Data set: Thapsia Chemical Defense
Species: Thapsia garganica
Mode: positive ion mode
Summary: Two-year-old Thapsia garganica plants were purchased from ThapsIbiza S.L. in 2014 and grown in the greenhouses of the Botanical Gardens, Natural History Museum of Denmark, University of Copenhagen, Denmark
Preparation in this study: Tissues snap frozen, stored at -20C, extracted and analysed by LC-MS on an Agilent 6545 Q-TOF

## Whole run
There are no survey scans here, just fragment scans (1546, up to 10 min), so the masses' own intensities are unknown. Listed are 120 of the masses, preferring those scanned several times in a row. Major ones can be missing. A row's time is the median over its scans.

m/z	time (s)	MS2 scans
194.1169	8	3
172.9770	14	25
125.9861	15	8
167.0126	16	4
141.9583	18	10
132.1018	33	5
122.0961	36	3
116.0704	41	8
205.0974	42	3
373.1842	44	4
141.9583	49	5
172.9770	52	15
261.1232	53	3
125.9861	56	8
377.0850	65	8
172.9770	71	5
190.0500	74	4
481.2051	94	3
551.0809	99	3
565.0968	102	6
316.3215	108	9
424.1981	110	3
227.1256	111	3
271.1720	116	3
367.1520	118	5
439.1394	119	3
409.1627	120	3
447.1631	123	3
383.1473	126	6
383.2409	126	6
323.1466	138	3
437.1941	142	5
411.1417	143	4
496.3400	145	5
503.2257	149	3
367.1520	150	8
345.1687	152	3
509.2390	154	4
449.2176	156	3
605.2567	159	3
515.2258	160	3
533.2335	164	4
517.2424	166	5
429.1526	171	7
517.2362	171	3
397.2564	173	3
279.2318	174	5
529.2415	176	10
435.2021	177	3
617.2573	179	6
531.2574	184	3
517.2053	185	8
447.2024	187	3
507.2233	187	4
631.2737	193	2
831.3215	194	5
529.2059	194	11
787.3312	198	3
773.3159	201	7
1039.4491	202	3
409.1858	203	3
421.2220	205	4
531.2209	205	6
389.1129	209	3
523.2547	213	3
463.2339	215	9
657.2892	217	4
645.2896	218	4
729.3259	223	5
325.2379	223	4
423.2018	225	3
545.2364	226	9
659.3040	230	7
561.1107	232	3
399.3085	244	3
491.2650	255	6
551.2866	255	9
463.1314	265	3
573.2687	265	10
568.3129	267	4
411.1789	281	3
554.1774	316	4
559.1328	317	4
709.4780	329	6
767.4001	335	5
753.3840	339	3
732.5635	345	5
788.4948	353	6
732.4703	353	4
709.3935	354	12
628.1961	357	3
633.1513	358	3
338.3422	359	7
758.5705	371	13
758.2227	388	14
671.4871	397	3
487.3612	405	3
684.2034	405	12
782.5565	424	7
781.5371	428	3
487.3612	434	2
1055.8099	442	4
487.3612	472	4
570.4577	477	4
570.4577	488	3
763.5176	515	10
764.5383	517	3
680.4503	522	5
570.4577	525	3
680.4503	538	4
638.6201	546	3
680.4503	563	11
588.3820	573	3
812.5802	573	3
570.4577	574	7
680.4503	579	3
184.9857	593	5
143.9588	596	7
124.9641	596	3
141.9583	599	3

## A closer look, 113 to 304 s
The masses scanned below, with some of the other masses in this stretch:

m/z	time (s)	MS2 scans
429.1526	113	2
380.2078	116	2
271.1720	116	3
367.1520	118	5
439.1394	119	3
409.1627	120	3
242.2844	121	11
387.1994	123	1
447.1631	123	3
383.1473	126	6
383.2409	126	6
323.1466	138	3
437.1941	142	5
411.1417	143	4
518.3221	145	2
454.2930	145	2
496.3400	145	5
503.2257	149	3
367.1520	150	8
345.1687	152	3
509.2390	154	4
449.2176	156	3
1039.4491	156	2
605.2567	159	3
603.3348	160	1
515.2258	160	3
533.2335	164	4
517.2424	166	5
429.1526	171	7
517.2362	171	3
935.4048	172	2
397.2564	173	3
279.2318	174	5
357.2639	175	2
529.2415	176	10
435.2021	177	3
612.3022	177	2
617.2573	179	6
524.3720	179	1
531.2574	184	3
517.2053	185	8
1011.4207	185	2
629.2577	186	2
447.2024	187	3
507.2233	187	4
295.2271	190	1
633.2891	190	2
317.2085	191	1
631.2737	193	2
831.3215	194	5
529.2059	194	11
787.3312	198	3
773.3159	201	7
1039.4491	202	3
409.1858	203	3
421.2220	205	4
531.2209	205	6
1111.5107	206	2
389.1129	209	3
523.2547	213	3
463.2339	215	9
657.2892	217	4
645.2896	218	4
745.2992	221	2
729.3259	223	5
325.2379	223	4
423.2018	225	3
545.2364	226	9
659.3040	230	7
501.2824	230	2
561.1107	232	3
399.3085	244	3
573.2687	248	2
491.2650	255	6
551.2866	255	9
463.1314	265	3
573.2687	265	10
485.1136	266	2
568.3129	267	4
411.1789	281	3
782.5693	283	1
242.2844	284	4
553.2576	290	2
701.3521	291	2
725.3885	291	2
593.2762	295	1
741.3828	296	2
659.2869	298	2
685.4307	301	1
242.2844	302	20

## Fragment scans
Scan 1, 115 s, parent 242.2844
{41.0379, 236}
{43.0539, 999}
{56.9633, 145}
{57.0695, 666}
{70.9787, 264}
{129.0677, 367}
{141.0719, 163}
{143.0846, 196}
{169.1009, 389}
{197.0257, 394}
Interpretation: Composition C16H36N+; not identified further. Some main peaks are unassigned, so the spectrum may be mixed.

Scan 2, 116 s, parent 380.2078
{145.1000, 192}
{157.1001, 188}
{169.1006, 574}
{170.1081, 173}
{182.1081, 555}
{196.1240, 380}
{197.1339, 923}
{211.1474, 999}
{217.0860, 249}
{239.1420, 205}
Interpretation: Tentative composition C20H30NO6+. (p = 0.56).
Fragment ions: 239.1420 C17H19O+ | 217.0860 C13H13O3+ | 211.1474 C16H19+ | 196.1240 C15H16+• | 182.1081 C14H14+• | 170.1081 C13H14+• | 169.1006 C13H13+ | 157.1001 C12H13+ | 145.1000 C11H13+

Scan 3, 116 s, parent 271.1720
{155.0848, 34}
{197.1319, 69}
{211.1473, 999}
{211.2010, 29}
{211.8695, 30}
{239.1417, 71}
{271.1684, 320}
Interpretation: Tentative composition C18H23O2+. (p = 0.66).
Fragment ions: 271.1684 C18H23O2+ precursor | 239.1417 C17H19O+ (CH4O lost) | 211.1473 C16H19+ (C2H4O2 lost) | 197.1319 C15H17+ (C3H6O2 lost)

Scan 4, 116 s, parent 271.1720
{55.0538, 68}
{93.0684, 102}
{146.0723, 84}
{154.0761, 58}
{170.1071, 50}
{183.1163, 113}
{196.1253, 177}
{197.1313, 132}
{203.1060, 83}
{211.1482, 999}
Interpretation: Tentative composition C18H23O2+. (p = 0.66).
Fragment ions: 211.1482 C16H19+ (C2H4O2 lost) | 203.1060 C13H15O2+ (C5H8 lost) | 197.1313 C15H17+ (C3H6O2 lost) | 196.1253 C15H16+• | 183.1163 C14H15+ (C4H8O2 lost) | 55.0538 C4H7+

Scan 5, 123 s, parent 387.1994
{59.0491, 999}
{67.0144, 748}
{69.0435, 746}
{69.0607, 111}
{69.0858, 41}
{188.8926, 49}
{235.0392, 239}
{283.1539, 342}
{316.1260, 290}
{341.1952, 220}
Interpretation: Precursor loses CH2O2 to 341.1952. Small ions: 69.0435 C3H5N2+, 59.0491 C3H7O+.

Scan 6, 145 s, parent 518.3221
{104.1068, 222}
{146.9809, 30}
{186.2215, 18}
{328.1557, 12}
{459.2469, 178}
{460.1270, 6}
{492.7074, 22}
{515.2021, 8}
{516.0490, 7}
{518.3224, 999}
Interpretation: Likely the lipid LPC 16:0 (C24H50NO7P, [M+Na]+). (p = 0.72).
Fragment ions: 518.3224 C24H50NNaO7P+ precursor | 459.2469 C21H41NaO7P+ (C3H9N lost) | 186.2215 C12H28N+ | 146.9809 C2H5NaO4P+ | 104.1068 C5H14NO+

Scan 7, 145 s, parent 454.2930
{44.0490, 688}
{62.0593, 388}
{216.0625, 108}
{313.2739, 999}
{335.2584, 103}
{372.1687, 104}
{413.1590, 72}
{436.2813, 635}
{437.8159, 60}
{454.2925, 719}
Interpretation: LPE 16:0, C21H44NO7P, [M+H]+; lysophosphatidylethanolamine by its class-specific fragments.
Fragment ions: 454.2925 C21H45NO7P+ precursor | 436.2813 C21H43NO6P+ (H2O lost) | 313.2739 C19H37O3+ | 216.0625 C5H15NO6P+ | 62.0593 C2H8NO+ | 44.0490 C2H6N+

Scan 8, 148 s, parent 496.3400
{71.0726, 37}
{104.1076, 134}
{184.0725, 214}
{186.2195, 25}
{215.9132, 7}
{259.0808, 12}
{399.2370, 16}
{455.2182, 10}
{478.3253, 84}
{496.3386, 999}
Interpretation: Comes out with scan 6, and the two masses fit one molecule, C24H50NO7P, as [M+Na]+ there and [M+H]+ here. Lipid: LPC 16:0 (C24H50NO7P, [M+H]+). Branching and the place of the chain on the backbone are not determined.
Fragment ions: 496.3386 C24H51NO7P+ precursor | 478.3253 C24H49NO6P+ (H2O lost) | 184.0725 C5H15NO4P+ | 104.1076 C5H14NO+

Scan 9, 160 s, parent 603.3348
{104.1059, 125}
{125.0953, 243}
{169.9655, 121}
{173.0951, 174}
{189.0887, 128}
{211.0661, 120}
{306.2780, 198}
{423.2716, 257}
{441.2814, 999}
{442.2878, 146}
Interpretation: Ion C28H52NaO12+, likely [M+Na]+ of C28H52O12; structure open. A better scan would help confirm this. (p = 0.92).
Fragment ions: 441.2814 C22H42NaO7+ | 423.2716 C22H40NaO6+ | 189.0887 C10H14NaO2+ | 173.0951 C12H13O+ | 125.0953 C8H13O+

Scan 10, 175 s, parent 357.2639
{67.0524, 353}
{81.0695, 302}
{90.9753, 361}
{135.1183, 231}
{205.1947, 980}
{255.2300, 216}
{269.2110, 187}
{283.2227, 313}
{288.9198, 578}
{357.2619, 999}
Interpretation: Tentative composition C20H37O5+.

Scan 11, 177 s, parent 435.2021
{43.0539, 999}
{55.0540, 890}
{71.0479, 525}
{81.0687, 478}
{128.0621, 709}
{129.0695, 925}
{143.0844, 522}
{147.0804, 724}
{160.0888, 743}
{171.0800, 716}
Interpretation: Tentative composition C23H31O8+. (p = 0.57).
Fragment ions: 171.0800 C12H11O+ | 160.0888 C11H12O+• | 147.0804 C10H11O+ | 143.0844 C11H11+ | 129.0695 C10H9+ | 128.0621 C10H8+• | 81.0687 C6H9+ | 71.0479 C4H7O+ | 55.0540 C4H7+ | 43.0539 C3H7+
Chance of each structure for C23H30O8 [M+H]+: Ethoxyisorolandrolide, C=C(C)C(=O)OC1CC(C)(O)CC(OC(C)=O)C=C(C)C=C2OC(=O)C(COCC)=C21, p=0.14 | C=C(C)C(=O)OC1CC(C)=CC(OC(C)=O)CC(C)(O)C=C2OC(=O)C(COCC)=C21, p=0.03 | something else, p=0.83

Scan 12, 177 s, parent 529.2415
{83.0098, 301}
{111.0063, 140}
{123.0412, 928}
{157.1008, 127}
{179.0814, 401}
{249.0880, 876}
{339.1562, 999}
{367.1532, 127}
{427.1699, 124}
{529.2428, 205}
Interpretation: Tentative composition C27H38NaO9+. (p = 0.57).
Fragment ions: 529.2428 C27H38NaO9+ precursor | 427.1699 C22H28NaO7+ | 367.1532 C20H24NaO5+ | 249.0880 C15H14NaO2+ | 157.1008 C12H13+ | 123.0412 C5H8NaO2+ | 111.0063 C5H3O3+ | 83.0098 C2H4NaO2+
Chance of each structure for C27H38O9 [M+Na]+: CC=C(C)C(=O)OC1C=C(C)C2C3OC(=O)C(C)(O)C3C(OC(=O)C(C)CC)CC(C)(OC(C)=O)C12, p=0.21 | something else, p=0.79

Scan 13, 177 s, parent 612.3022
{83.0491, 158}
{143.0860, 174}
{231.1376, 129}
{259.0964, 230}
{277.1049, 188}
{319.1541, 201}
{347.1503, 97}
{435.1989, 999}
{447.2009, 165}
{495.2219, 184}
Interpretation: Likely CC=C(C)C(=O)OC1C(C)=C2C(C1OC(=O)CCC)C(C)(OC(C)=O)CC(OC(=O)CCC)C1(O)C2OC(=O)C1(C)O (C30H42O12, [M+NH4]+). (p = 0.71).
Fragment ions: 495.2219 C25H35O10+ | 447.2009 C24H31O8+ | 435.1989 C23H31O8+ | 347.1503 C19H23O6+ | 319.1541 C18H23O5+ | 277.1049 C15H17O5+ | 259.0964 C15H15O4+ | 231.1376 C15H19O2+ | 143.0860 C11H11+ | 83.0491 C5H7O+
Chance of each structure for C30H42O12 [M+NH4]+: CC=C(C)C(=O)OC1C(C)=C2C(C1OC(=O)CCC)C(C)(OC(C)=O)CC(OC(=O)CCC)C1(O)C2OC(=O)C1(C)O, p=0.71 | something else, p=0.29

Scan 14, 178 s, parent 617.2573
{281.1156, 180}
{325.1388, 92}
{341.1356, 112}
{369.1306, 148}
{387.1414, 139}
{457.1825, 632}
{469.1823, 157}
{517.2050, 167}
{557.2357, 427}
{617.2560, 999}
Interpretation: Appears at about the same time as scan 13, and the two masses fit one molecule, C30H42O12, as [M+NH4]+ there and [M+Na]+ here. Likely CC=C(C)C(=O)OC1C(C)=C2C(C1OC(=O)CCC)C(C)(OC(C)=O)CC(OC(=O)CCC)C1(O)C2OC(=O)C1(C)O (C30H42O12, [M+Na]+). (p = 0.70).
Fragment ions: 617.2560 C30H42NaO12+ precursor | 469.1823 C24H30NaO8+ | 325.1388 C18H22NaO4+
Chance of each structure for C30H42O12 [M+Na]+: CC=C(C)C(=O)OC1C(C)=C2C(C1OC(=O)CCC)C(C)(OC(C)=O)CC(OC(=O)CCC)C1(O)C2OC(=O)C1(C)O, p=0.70 | something else, p=0.30

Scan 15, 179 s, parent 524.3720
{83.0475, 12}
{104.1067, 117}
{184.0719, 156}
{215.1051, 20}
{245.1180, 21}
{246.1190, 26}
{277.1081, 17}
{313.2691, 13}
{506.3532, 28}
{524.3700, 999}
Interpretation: lysophosphatidylcholine; LPC 18:0; C26H54NO7P; [M+H]+.
Fragment ions: 524.3700 C26H55NO7P+ precursor | 245.1180 C15H17O3+ | 184.0719 C5H15NO4P+ | 104.1067 C5H14NO+

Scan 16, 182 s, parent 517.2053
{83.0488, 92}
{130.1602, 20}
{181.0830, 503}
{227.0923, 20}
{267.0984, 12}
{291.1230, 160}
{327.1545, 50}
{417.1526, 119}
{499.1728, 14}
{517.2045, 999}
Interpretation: Ion C25H34NaO10+, likely [M+Na]+ of C25H34O10; structure open. (p = 0.85).
Fragment ions: 517.2045 C25H34NaO10+ precursor | 327.1545 C18H24NaO4+ | 291.1230 C16H19O5+ | 181.0830 C8H14NaO3+ | 83.0488 C5H7O+
Chance of each structure for C25H34O10 [M+Na]+: CC=C(C)C(=O)OC(c1cc(OC)c2c(c1)OCO2)C(C)OC(=O)C(C)(O)C(C)OC(=O)CCC, p=0.48 | CC=C(C)C(=O)OC(c1cc(OC)c2c(c1)OCO2)C(C)OC(=O)C(O)C(C)OC(=O)CC(C)C, p=0.09 | COc1cc(C(OC(=O)C=C(C)C)C(C)OC(=O)C(O)C(C)OC(=O)CC(C)C)cc2c1OCO2, p=0.03 | something else, p=0.40

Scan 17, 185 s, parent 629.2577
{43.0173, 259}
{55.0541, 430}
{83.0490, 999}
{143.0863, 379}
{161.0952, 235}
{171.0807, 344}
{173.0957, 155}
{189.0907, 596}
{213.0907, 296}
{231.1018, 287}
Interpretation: Tentative composition C31H42NaO12+. A better scan would help confirm this. (p = 0.77).
Fragment ions: 231.1018 C14H15O3+ | 213.0907 C14H13O2+ | 189.0907 C12H13O2+ | 173.0957 C12H13O+ | 171.0807 C12H11O+ | 161.0952 C11H13O+ | 143.0863 C11H11+ | 83.0490 C5H7O+ | 55.0541 C4H7+ | 43.0173 C2H3O+

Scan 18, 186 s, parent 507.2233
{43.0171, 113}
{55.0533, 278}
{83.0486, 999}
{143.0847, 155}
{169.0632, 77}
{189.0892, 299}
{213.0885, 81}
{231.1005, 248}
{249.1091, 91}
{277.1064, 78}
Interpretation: Ion C26H35O10+, likely [M+H]+ of C26H34O10; structure open. (p = 0.84).
Fragment ions: 277.1064 C15H17O5+ | 231.1005 C14H15O3+ | 189.0892 C12H13O2+ | 169.0632 C12H9O+ | 143.0847 C11H11+ | 83.0486 C5H7O+ | 55.0533 C4H7+ | 43.0171 C2H3O+

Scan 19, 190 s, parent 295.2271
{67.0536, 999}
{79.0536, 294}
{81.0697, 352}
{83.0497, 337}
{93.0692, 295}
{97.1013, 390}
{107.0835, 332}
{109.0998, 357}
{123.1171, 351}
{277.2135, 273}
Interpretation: Ion C18H31O3+, likely [M+H]+ of C18H30O3; structure open. (p = 0.82).
Fragment ions: 123.1171 C9H15+ | 109.0998 C8H13+ | 97.1013 C7H13+ | 93.0692 C7H9+ | 83.0497 C5H7O+ | 81.0697 C6H9+ | 79.0536 C6H7+ | 67.0536 C5H7+

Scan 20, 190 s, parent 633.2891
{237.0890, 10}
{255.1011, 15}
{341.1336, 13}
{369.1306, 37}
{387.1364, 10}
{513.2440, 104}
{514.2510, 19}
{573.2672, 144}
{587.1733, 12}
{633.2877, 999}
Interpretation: Ion C31H46NaO12+, likely [M+Na]+ of C31H46O12; structure open. (p = 0.95). Class: Carboxylic acids and derivatives.
Fragment ions: 633.2877 C31H46NaO12+ precursor | 514.2510 C27H39NaO8+• | 369.1306 C19H22NaO6+ | 255.1011 C16H15O3+

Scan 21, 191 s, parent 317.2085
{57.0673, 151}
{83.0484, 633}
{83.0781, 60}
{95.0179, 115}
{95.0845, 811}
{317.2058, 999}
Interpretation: Comes out with scan 19, and the two masses fit one molecule, C18H30O3, as [M+H]+ there and [M+Na]+ here. Tentatively the lipid FA 18:3;O (C18H30O3, [M+Na]+). This ion alone may not settle the call. (p = 0.57).
Fragment ions: 317.2058 C18H30NaO3+ precursor | 95.0845 C7H11+ | 83.0484 C5H7O+

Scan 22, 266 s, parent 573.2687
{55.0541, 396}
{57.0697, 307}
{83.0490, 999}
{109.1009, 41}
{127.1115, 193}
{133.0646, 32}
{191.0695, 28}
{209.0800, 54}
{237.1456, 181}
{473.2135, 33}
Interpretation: Likely Neohelmanthicin B, CC=C(C)C(=O)OC(c1cc(OC)c2c(c1)OCO2)C(C)OC(=O)C(C)(O)C(C)OC(=O)CCCCCCC (C29H42O10, [M+Na]+). (p = 0.77).
Fragment ions: 237.1456 C12H22NaO3+ | 209.0800 C11H13O4+ | 127.1115 C8H15O+ | 109.1009 C8H13+ | 83.0490 C5H7O+ | 57.0697 C4H9+ | 55.0541 C4H7+
Chance of each structure for C29H42O10 [M+Na]+: Neohelmanthicin B, CC=C(C)C(=O)OC(c1cc(OC)c2c(c1)OCO2)C(C)OC(=O)C(C)(O)C(C)OC(=O)CCCCCCC, p=0.77 | something else, p=0.23

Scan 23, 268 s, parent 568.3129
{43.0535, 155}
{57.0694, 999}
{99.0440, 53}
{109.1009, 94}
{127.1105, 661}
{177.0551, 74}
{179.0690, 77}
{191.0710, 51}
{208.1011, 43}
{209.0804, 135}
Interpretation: Comes out with scan 22, and together they fit one molecule, C29H42O10, as [M+Na]+ there and [M+NH4]+ here. So this ion is probably C29H46NO10+.
Fragment ions: 209.0804 C11H13O4+ | 191.0710 C11H11O3+ | 179.0690 C10H11O3+ | 177.0551 C10H9O3+ | 127.1105 C8H15O+ | 109.1009 C8H13+ | 99.0440 C5H7O2+ | 57.0694 C4H9+ | 43.0535 C3H7+
Chance of each structure for C29H42O10 [M+NH4]+: Neohelmanthicin B, CC=C(C)C(=O)OC(c1cc(OC)c2c(c1)OCO2)C(C)OC(=O)C(C)(O)C(C)OC(=O)CCCCCCC, p=0.35 | something else, p=0.65

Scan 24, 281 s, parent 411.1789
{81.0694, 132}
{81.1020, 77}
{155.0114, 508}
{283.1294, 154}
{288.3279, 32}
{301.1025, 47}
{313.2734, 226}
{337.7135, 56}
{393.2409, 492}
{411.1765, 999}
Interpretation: Tentative composition C22H28NaO6+. A better scan would help confirm this.

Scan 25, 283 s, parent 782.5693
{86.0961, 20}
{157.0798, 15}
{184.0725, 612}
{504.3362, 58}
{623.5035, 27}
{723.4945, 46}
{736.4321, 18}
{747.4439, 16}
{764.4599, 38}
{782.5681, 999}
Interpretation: Ion C44H81NO8P+, likely [M+H]+ of C44H80NO8P; structure open. (p = 0.88). Class: Glycerophospholipids.
Fragment ions: 782.5681 C44H81NO8P+ precursor | 723.4945 C41H72O8P+ (C3H9N lost) | 184.0725 C5H15NO4P+

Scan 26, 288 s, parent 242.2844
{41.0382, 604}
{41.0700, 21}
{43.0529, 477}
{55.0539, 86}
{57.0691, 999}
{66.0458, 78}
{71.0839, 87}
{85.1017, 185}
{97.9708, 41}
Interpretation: Composition C16H36N+; not identified further. (p = 1.00). Class: Organonitrogen compounds.
Fragment ions: 85.1017 C6H13+ | 57.0691 C4H9+ | 55.0539 C4H7+ | 43.0529 C3H7+ | 41.0382 C3H5+

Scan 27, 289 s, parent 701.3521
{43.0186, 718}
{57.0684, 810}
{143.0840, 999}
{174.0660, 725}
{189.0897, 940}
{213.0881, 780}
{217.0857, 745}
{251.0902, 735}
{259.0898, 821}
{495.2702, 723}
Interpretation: Tentative composition C36H54NaO12+. A better scan would help confirm this. (p = 0.85).
Fragment ions: 217.0857 C13H13O3+ | 213.0881 C12H14NaO2+ | 189.0897 C12H13O2+ | 43.0186 C2H3O+

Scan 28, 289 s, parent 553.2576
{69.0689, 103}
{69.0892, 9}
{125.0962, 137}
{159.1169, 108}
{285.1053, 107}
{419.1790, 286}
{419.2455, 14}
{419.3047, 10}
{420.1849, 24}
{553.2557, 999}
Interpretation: Ion C33H38NaO6+, likely [M+Na]+ of C33H38O6; structure open. This ion alone may not settle the call. (p = 0.71).
Fragment ions: 553.2557 C33H38NaO6+ precursor | 159.1169 C12H15+ | 125.0962 C8H13O+ | 69.0689 C5H9+

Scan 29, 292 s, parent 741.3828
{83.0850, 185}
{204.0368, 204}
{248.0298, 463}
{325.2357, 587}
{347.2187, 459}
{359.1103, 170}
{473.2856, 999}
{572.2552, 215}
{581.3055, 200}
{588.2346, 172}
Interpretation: Small ions: 83.0850 C6H11+.

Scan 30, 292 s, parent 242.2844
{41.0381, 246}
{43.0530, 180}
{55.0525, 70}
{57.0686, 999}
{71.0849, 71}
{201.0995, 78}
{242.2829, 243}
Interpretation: Composition C16H36N+; not identified further. (p = 1.00). Class: Organonitrogen compounds.
Fragment ions: 242.2829 C16H36N+ precursor | 71.0849 C5H11+ | 57.0686 C4H9+ | 43.0530 C3H7+ | 41.0381 C3H5+

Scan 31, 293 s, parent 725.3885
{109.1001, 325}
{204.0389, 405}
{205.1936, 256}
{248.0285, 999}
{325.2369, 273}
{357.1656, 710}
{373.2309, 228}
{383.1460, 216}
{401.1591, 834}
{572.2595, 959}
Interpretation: Not annotated.

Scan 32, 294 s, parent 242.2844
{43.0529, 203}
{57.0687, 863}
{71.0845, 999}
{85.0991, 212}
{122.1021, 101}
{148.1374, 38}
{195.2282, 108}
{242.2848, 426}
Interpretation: Composition C16H36N+; not identified further. (p = 1.00).
Fragment ions: 242.2848 C16H36N+ precursor | 71.0845 C5H11+ | 57.0687 C4H9+

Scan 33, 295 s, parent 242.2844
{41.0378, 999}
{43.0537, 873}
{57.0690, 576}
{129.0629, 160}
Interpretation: Composition C16H36N+; not identified further. (p = 1.00). Class: Organonitrogen compounds.
Fragment ions: 57.0690 C4H9+ | 43.0537 C3H7+ | 41.0378 C3H5+

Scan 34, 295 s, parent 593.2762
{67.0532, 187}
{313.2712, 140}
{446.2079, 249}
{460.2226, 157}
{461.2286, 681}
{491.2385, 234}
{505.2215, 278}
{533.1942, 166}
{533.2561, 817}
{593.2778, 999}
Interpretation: Tentative composition C35H37N4O5+. (p = 0.55). Class: Tetrapyrroles and derivatives.
Fragment ions: 593.2778 C35H37N4O5+ precursor | 533.2561 C33H33N4O3+ (C2H4O2 lost) | 533.1942 C32H27N3O5+• | 505.2215 C31H29N4O3+ (C4H8O2 lost) | 491.2385 C28H33N3O5+• | 461.2286 C29H33O5+ | 67.0532 C5H7+

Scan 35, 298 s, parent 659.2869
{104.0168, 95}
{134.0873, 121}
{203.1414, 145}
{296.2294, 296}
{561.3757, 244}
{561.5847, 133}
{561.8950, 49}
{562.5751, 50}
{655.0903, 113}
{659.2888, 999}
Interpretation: Tentative composition C33H50NaO8P2+. This ion alone may not settle the call.

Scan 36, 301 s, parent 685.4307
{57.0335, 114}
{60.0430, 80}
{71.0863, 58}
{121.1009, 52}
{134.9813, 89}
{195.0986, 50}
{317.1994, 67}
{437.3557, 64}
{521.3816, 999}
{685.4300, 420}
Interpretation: Small ions: 121.1009 C9H13+, 71.0863 C5H11+, 57.0335 C3H5O+.

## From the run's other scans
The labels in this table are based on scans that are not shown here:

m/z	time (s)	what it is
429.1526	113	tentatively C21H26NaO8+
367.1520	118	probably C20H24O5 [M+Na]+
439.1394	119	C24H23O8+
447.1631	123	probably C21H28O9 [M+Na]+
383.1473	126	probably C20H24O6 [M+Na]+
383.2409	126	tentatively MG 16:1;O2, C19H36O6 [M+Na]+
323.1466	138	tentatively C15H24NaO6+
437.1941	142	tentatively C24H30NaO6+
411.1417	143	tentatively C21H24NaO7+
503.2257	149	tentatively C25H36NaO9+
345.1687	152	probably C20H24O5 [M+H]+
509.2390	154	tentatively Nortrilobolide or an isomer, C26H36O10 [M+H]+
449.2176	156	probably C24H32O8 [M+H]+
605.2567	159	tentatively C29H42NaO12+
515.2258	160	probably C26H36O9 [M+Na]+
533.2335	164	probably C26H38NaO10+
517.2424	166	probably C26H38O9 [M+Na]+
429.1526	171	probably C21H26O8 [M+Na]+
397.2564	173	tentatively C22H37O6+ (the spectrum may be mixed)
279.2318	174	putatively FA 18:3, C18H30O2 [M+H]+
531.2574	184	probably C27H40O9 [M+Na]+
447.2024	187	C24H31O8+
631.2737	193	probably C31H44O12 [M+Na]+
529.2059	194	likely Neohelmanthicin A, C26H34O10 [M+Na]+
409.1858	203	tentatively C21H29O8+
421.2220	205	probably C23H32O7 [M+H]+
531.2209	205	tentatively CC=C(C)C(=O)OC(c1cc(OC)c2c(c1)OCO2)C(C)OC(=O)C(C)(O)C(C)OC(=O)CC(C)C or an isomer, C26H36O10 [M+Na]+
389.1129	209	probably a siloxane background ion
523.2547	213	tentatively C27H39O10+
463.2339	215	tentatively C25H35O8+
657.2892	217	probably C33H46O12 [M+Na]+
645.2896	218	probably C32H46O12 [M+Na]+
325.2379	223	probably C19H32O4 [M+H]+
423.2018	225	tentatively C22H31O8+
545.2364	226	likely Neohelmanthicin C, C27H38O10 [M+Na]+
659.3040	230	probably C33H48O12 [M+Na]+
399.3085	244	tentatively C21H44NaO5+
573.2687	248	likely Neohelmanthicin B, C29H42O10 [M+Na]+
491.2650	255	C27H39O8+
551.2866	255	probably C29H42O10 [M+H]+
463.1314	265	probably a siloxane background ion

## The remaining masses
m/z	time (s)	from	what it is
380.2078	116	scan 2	tentatively C20H30NO6+
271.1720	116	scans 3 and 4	tentatively C18H23O2+
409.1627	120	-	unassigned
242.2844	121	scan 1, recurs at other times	probably C16H36N+ (the spectrum may be mixed) (perhaps background, or a peak's tail)
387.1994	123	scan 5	unassigned
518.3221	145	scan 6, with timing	probably [M+Na]+ of the molecule that gives 496.3400 (LPC 16:0)
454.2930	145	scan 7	LPE 16:0, C21H44NO7P [M+H]+
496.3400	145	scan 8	LPC 16:0, C24H50NO7P [M+H]+
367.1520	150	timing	probably [M+Na]+ of the molecule that gives 345.1687 (C20H24O5)
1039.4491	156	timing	probably [2M+Na]+ of the molecule that gives 509.2390 (tentatively Nortrilobolide or an isomer)
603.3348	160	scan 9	probably C28H52O12 [M+Na]+
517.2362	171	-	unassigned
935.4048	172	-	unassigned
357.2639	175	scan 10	tentatively C20H37O5+
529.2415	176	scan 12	tentatively C27H38NaO9+
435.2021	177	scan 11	tentatively C23H31O8+
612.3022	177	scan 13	likely CC=C(C)C(=O)OC1C(C)=C2C(C1OC(=O)CCC)C(C)(OC(C)=O)CC(OC(=O)CCC)C1(O)C2OC(=O)C1(C)O, C30H42O12 [M+NH4]+
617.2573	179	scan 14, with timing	probably [M+Na]+ of the molecule that gives 612.3022 (C30H42O12)
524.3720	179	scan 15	LPC 18:0, C26H54NO7P [M+H]+
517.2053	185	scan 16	probably C25H34O10 [M+Na]+
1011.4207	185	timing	probably [2M+Na]+ of the molecule that gives 517.2053 (C25H34O10)
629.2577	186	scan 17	tentatively C31H42NaO12+
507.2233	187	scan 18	probably C26H34O10 [M+H]+
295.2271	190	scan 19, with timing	probably [M+H]+ of the molecule that gives 317.2085 (tentatively FA 18:3;O)
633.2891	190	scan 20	probably C31H46O12 [M+Na]+
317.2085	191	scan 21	tentatively FA 18:3;O, C18H30O3 [M+Na]+
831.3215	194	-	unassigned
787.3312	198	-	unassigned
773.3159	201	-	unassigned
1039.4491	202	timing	probably [2M+Na]+ of the molecule that gives 531.2209 (C26H36O10)
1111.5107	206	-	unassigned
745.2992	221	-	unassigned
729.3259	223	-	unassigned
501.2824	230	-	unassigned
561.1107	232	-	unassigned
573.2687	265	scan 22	likely Neohelmanthicin B, C29H42O10 [M+Na]+
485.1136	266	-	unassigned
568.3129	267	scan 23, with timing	probably [M+NH4]+ of the molecule that gives 573.2687 (likely Neohelmanthicin B)
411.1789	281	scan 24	tentatively C22H28NaO6+
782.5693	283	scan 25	probably C44H80NO8P [M+H]+
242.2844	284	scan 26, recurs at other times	C16H36N+ (perhaps background, or a peak's tail)
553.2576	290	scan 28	probably C33H38O6 [M+Na]+
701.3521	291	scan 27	tentatively C36H54NaO12+
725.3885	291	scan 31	unassigned
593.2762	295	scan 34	tentatively C35H37N4O5+
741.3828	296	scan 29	unassigned
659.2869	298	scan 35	tentatively C33H50NaO8P2+
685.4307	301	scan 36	unassigned
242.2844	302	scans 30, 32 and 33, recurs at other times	C16H36N+ (perhaps background, or a peak's tail)

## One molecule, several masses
- At 145 s, 2 masses probably come from one molecule, LPC 16:0 (C24H50NO7P): 496.3400 [M+H]+ and 518.3221 [M+Na]+.
- At 152 s, 2 masses probably come from one molecule, C20H24O5: 345.1687 [M+H]+ and 367.1520 [M+Na]+.
- At 154 s, 2 masses probably come from one molecule, tentatively Nortrilobolide or an isomer (C26H36O10): 509.2390 [M+H]+ and 1039.4491 [2M+Na]+.
- At 177 s, 2 masses probably come from one molecule, likely CC=C(C)C(=O)OC1C(C)=C2C(C1OC(=O)CCC)C(C)(OC(C)=O)CC(OC(=O)CCC)C1(O)C2OC(=O)C1(C)O (C30H42O12): 612.3022 [M+NH4]+ and 617.2573 [M+Na]+.
- At 185 s, 2 masses probably come from one molecule, C25H34O10: 517.2053 [M+Na]+ and 1011.4207 [2M+Na]+.
- At 191 s, 2 masses probably come from one molecule, tentatively FA 18:3;O (C18H30O3): 317.2085 [M+Na]+ and 295.2271 [M+H]+.
- At 205 s, 2 masses probably come from one molecule, tentatively CC=C(C)C(=O)OC(c1cc(OC)c2c(c1)OCO2)C(C)OC(=O)C(C)(O)C(C)OC(=O)CC(C)C or an isomer (C26H36O10): 531.2209 [M+Na]+ and 1039.4491 [2M+Na]+.
- At 265 s, 2 masses probably come from one molecule, likely Neohelmanthicin B (C29H42O10): 573.2687 [M+Na]+ and 568.3129 [M+NH4]+.